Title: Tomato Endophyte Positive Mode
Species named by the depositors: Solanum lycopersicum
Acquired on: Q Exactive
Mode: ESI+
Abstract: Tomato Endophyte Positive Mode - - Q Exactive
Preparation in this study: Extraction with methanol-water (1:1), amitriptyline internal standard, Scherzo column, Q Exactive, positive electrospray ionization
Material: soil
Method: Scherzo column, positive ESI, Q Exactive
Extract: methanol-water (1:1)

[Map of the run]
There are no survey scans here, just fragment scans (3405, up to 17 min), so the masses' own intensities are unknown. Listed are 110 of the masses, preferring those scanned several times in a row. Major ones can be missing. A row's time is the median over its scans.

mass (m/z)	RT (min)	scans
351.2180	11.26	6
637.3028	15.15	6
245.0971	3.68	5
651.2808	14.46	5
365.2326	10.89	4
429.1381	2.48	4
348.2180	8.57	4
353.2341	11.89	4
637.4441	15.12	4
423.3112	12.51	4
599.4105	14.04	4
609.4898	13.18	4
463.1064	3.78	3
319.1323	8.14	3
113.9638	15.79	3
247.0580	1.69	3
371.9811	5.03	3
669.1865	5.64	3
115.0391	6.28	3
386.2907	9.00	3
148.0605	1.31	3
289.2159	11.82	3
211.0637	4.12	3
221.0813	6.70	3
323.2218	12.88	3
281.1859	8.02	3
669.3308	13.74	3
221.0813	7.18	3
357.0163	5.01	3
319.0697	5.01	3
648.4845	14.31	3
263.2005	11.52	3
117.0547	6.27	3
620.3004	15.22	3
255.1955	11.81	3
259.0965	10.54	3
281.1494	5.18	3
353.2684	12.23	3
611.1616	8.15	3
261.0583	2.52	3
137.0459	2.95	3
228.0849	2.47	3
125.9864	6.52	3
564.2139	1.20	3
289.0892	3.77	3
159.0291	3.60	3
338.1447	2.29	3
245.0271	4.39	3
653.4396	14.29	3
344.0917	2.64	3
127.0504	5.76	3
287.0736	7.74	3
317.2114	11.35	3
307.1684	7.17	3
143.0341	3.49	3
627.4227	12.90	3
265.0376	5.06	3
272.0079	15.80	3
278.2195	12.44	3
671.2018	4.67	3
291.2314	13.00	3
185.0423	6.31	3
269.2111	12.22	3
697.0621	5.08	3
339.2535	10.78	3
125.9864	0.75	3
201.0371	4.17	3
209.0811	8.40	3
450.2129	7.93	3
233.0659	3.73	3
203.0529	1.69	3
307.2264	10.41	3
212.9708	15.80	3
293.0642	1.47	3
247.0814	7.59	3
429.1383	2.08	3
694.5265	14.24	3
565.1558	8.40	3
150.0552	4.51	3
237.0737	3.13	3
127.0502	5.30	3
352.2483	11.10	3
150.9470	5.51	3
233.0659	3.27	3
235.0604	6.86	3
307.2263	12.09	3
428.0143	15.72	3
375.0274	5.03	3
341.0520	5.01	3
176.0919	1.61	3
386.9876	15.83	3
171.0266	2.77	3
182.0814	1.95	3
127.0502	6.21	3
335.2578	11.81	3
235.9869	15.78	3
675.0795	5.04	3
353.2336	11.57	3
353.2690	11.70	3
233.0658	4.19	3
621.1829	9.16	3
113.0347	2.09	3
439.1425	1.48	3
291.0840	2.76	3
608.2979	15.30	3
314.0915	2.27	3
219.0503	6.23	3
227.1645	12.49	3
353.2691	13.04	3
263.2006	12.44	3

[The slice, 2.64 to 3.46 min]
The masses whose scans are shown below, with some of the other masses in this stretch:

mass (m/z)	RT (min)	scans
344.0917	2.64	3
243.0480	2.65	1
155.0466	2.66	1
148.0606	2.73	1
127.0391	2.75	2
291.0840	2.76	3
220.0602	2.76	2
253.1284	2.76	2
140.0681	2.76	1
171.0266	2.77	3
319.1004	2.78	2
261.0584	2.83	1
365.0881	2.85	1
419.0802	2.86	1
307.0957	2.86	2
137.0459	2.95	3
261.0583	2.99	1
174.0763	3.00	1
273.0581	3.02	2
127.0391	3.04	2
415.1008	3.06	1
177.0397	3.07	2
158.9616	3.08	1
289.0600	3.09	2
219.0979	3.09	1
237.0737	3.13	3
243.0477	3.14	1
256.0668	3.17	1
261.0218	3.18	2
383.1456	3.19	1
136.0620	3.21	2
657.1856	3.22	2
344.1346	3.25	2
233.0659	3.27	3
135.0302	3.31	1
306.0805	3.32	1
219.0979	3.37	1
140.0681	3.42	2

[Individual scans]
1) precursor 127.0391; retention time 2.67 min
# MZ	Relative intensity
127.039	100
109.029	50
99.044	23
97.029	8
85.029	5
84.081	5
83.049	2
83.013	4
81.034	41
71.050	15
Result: Mass differences fit H2O to 109.029, CO to 99.044, CH2O to 97.029, CH2O2 to 81.034. By mass alone: 109.029 C6H5O2+, 99.044 C5H7O2+, 97.029 C5H5O2+, 85.029 C4H5O2+, 83.013 C4H3O2+, 81.034 C5H5O+, 71.050 C4H7O+. No formula scored well. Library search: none.

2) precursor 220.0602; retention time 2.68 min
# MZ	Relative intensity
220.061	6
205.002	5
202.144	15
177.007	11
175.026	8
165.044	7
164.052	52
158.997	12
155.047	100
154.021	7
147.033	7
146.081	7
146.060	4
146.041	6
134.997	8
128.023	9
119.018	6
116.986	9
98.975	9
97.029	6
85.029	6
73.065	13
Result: Tentative composition C11H10NO4+. This ion alone may not settle the call. Much of the strong signal is not assigned to this ion.

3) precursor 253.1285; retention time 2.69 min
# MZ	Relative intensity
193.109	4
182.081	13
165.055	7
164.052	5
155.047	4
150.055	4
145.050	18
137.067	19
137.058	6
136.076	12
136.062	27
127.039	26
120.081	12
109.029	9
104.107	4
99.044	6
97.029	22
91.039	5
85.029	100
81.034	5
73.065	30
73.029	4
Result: Mass differences fit C6H12O6 to 73.065. By mass alone: 136.076 C8H10NO+, 120.081 C8H10N+, 91.039 C3H7O3+, 73.065 C4H9O+. Tentative formulas, best first: C10H21O7+ 0.15. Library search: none.

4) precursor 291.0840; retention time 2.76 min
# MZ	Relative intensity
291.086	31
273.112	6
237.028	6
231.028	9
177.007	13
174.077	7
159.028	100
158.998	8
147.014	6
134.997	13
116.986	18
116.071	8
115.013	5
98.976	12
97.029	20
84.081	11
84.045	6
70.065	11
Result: By mass alone: 116.071 C5H10NO2+, 97.029 C5H5O2+, 84.081 C5H10N+, 84.045 C4H6NO+, 70.065 C4H8N+. No formula scored well. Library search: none.

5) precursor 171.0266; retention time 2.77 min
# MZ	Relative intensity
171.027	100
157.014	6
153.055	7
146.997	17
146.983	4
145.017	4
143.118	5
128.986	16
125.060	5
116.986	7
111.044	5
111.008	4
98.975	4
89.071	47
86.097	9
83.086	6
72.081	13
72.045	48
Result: No formula scored well. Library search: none.

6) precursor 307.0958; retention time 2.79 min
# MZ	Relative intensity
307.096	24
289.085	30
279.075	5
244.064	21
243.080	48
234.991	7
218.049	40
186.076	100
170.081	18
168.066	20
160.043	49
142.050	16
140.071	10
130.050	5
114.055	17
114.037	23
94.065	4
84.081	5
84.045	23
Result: Tentative composition C11H19N2O6S+. Confidence 0.52.
Annotated peaks: 307.096 = C11H19N2O6S+ precursor | 289.085 = C11H17N2O5S+ (H2O lost) | 244.064 = C10H14NO4S+ (CH5NO2 lost) | 243.080 = C10H15N2O3S+ (CH2O2 + H2O lost) | 218.049 = C8H12NO4S+ (C3H7NO2 lost) | 186.076 = C8H12NO4+ | 170.081 = C8H12NO3+ | 168.066 = C8H10NO3+ | 160.043 = C6H10NO2S+ | 142.050 = C6H8NO3+ | 140.071 = C7H10NO2+ | 130.050 = C5H8NO3+ | 114.055 = C5H8NO2+ | 114.037 = C5H8NS+ | 94.065 = C6H8N+ | 84.081 = C5H10N+ | 84.045 = C4H6NO+

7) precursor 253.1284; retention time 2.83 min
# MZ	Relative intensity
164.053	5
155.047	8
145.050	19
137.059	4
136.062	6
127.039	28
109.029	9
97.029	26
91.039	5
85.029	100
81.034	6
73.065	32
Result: C10H21O7+; most likely C10H20O7 as [M+H]+. No structure assigned. Confidence 0.96.
Annotated peaks: 137.059 = C8H9O2+ | 127.039 = C6H7O3+ | 109.029 = C6H5O2+ | 97.029 = C5H5O2+ | 91.039 = C3H7O3+ | 85.029 = C4H5O2+ | 81.034 = C5H5O+ | 73.065 = C4H9O+

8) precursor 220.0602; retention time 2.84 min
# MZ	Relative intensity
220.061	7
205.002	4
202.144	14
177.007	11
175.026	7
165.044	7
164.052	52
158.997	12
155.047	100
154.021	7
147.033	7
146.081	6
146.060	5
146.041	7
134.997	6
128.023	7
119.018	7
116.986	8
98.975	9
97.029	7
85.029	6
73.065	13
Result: By mass alone: 146.081 C6H12NO3+, 97.029 C5H5O2+, 85.029 C4H5O2+, 73.065 C4H9O+. No formula scored well. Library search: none.

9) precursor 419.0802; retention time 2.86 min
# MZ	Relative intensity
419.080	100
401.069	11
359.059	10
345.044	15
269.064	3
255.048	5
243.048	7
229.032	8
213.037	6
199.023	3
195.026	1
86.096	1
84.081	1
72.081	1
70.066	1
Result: C14H20NaO13+; most likely C14H20O13 as [M+Na]+. No structure assigned. Confidence 0.93.
Annotated peaks: 419.080 = C14H20NaO13+ precursor | 401.069 = C14H18NaO12+ (H2O lost) | 359.059 = C12H16NaO11+ (C2H4O2 lost) | 345.044 = C11H14NaO11+ (C3H6O2 lost) | 269.064 = C10H14NaO7+ | 255.048 = C9H12NaO7+ | 243.048 = C8H12NaO7+ | 229.032 = C7H10NaO7+ | 213.037 = C7H10NaO6+ | 199.023 = C6H8NaO6+ | 195.026 = C7H8NaO5+

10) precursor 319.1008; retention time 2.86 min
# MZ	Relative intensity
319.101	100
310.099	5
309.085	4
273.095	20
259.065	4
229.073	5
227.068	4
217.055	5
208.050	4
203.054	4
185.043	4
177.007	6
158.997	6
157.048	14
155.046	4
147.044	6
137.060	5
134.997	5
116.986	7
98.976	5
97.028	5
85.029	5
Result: Mass differences fit CH2O2 to 273.095, C6H10O5 to 157.048. By mass alone: 97.028 C5H5O2+, 85.029 C4H5O2+. No formula scored well. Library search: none.

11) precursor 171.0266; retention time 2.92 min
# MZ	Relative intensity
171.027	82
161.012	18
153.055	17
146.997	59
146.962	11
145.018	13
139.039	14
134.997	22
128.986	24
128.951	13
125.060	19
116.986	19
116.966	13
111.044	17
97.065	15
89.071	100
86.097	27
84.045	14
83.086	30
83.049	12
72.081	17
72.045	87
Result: No formula scored well. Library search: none.

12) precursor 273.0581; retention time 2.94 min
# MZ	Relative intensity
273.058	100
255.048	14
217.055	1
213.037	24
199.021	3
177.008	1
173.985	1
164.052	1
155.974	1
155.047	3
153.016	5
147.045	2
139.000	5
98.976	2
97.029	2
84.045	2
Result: C9H14NaO8+; most likely C9H14O8 as [M+Na]+. No structure assigned. Confidence 0.89.
Annotated peaks: 273.058 = C9H14NaO8+ precursor | 255.048 = C9H12NaO7+ (H2O lost) | 213.037 = C7H10NaO6+ (C2H4O2 lost) | 199.021 = C6H8NaO6+ (C3H6O2 lost) | 153.016 = C5H6NaO4+ | 147.045 = C9H7O2+ | 139.000 = C4H4NaO4+ | 97.029 = C5H5O2+

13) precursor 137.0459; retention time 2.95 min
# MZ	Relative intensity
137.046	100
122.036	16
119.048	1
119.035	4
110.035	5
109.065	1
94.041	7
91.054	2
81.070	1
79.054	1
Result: C5H5N4O+; most likely C5H4N4O as [M+H]+. No structure assigned.

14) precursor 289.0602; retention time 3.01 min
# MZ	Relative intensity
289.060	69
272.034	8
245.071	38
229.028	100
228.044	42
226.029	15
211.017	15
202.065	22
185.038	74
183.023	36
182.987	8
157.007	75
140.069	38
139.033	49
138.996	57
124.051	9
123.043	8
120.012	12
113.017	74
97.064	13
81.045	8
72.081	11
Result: C9H13N4O5S+; most likely C9H12N4O5S as [M+H]+. No structure assigned. Confidence 0.83.
Annotated peaks: 289.060 = C9H13N4O5S+ precursor | 272.034 = C9H10N3O5S+ (NH3 lost) | 245.071 = C8H13N4O3S+ (CO2 lost) | 229.028 = C8H9N2O4S+ (CH4N2O lost) | 228.044 = C8H10N3O3S+ (CH3NO2 lost) | 226.029 = C8H8N3O3S+ (CH5NO2 lost) | 211.017 = C8H7N2O3S+ (CH6N2O2 lost) | 202.065 = C7H12N3O2S+ (C2HNO3 lost) | 185.038 = C7H9N2O2S+ | 183.023 = C7H7N2O2S+ | 157.007 = C5H5N2O2S+ | 140.069 = C5H8N4O+• | 139.033 = C6H7N2S+ | 138.996 = C5H3N2OS+ | 124.051 = C5H6N3O+ | 120.012 = C3H6NO2S+ | 113.017 = C4H5N2S+ | 81.045 = C4H5N2+ | 72.081 = C4H10N+

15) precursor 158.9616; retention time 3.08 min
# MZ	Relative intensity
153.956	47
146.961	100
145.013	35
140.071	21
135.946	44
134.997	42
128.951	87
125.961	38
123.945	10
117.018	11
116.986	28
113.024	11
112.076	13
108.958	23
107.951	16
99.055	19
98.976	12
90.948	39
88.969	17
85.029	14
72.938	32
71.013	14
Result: Reads as salt cluster ion. Confidence 0.80.

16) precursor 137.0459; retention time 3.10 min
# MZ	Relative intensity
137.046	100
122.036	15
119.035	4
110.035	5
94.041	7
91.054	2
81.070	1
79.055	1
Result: C5H5N4O+; most likely C5H4N4O as [M+H]+. No structure assigned.

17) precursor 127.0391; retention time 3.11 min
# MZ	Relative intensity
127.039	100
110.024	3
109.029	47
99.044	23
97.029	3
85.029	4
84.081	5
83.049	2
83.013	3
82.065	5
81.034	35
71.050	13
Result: Mass differences fit H2O to 109.029, CO to 99.044, CH2O2 to 81.034. By mass alone: 109.029 C6H5O2+, 99.044 C5H7O2+, 97.029 C5H5O2+, 85.029 C4H5O2+, 83.013 C4H3O2+, 81.034 C5H5O+, 71.050 C4H7O+. No formula scored well. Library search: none.

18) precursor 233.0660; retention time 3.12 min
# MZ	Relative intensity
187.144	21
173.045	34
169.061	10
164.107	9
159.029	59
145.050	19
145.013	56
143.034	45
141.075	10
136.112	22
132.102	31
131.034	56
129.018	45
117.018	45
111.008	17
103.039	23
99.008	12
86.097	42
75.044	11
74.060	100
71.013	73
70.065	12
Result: Mass differences fit C2H4O2 to 173.045, C6H10O5 to 71.013. By mass alone: 169.061 C7H9N2O3+, 159.029 C6H7O5+, 111.008 C5H3O3+, 103.039 C4H7O3+, 99.008 C4H3O3+, 75.044 C3H7O2+, 74.060 C3H8NO+, 71.013 C3H3O2+, 70.065 C4H8N+. No formula scored well. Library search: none.

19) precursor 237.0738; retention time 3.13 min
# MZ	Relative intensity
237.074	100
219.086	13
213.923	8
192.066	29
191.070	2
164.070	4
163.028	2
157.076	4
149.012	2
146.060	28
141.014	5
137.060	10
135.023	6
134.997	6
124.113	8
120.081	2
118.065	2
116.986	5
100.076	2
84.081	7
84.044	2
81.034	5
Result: By mass alone: 157.076 C10H9N2+, 118.065 C8H8N+, 100.076 C5H10NO+, 84.081 C5H10N+, 84.044 C4H6NO+, 81.034 C5H5O+. Often a marker: 84.081 (lysine or pipecolate immonium); isomers are possible. No formula scored well. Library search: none.

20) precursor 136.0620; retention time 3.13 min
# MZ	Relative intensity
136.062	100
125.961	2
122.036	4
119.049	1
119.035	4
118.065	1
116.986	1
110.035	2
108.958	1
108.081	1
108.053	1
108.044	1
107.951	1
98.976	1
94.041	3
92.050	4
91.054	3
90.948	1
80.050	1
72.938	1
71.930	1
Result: Composition C5H6N5+; not identified further.

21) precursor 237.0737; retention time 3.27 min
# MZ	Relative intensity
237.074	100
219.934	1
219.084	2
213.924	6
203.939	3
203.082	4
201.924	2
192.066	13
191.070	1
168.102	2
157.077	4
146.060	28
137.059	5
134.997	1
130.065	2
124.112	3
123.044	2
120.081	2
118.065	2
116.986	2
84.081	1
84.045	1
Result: By mass alone: 157.077 C10H9N2+, 130.065 C9H8N+, 123.044 C7H7O2+, 118.065 C8H8N+. No formula scored well. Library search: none.

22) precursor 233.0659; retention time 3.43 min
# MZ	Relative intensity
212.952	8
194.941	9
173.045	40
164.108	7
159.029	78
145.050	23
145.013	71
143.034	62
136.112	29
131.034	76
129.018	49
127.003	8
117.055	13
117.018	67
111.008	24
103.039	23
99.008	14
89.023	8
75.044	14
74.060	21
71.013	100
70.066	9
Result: C9H13O7+; most likely C9H12O7 as [M+H]+. No structure assigned. Confidence 0.81.
Annotated peaks: 173.045 = C7H9O5+ (C2H4O2 lost) | 159.029 = C6H7O5+ (C3H6O2 lost) | 145.050 = C6H9O4+ (C3H4O3 lost) | 145.013 = C5H5O5+ (C4H8O2 lost) | 143.034 = C6H7O4+ (C3H6O3 lost) | 131.034 = C5H7O4+ | 129.018 = C5H5O4+ | 127.003 = C5H3O4+ | 117.055 = C5H9O3+ | 117.018 = C4H5O4+ | 111.008 = C5H3O3+ | 103.039 = C4H7O3+ | 99.008 = C4H3O3+ | 89.023 = C3H5O3+ | 75.044 = C3H7O2+ | 71.013 = C3H3O2+

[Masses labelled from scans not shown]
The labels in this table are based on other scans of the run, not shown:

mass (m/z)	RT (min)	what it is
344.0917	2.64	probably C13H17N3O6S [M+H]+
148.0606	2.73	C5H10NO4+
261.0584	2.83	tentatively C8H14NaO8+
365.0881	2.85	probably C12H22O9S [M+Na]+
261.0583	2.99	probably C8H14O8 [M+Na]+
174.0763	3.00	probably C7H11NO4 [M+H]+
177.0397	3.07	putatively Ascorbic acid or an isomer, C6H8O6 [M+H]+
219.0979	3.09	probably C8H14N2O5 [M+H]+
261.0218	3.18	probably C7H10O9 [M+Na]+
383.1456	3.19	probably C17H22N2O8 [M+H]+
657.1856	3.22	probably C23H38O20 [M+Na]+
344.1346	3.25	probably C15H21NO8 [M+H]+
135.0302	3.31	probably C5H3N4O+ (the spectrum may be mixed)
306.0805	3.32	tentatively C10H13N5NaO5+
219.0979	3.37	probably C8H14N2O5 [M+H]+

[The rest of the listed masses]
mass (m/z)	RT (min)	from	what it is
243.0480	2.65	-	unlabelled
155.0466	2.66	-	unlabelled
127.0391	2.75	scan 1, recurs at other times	unlabelled (perhaps background, or a peak's tail)
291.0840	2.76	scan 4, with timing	probably [M+K]+ of the molecule that gives 253.1284 (C10H20O7)
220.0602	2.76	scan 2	tentatively C11H10NO4+ (the spectrum may be mixed)
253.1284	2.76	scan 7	probably C10H20O7 [M+H]+
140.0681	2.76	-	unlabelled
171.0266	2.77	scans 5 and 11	unlabelled
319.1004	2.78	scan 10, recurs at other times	unlabelled (perhaps background, or a peak's tail)
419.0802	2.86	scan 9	probably C14H20O13 [M+Na]+
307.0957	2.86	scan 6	tentatively C11H19N2O6S+
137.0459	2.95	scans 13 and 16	probably C5H4N4O [M+H]+
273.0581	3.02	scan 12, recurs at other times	probably C9H14O8 [M+Na]+ (perhaps background, or a peak's tail)
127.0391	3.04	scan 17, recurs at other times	unlabelled (perhaps background, or a peak's tail)
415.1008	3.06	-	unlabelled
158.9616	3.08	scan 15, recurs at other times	probably a salt cluster ion (perhaps background, or a peak's tail)
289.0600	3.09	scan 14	probably C9H12N4O5S [M+H]+
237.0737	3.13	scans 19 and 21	unlabelled
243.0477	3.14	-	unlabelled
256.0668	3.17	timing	probably [M+NH4]+ of the molecule that gives 261.0218 (C7H10O9)
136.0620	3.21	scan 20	probably C5H6N5+
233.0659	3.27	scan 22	probably C9H12O7 [M+H]+
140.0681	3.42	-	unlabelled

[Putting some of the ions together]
- At 2.76 min, 2 masses probably come from one molecule, C10H20O7: 253.1284 [M+H]+ and 291.0840 [M+K]+.
- At 3.18 min, 2 masses probably come from one molecule, C7H10O9: 261.0218 [M+Na]+ and 256.0668 [M+NH4]+.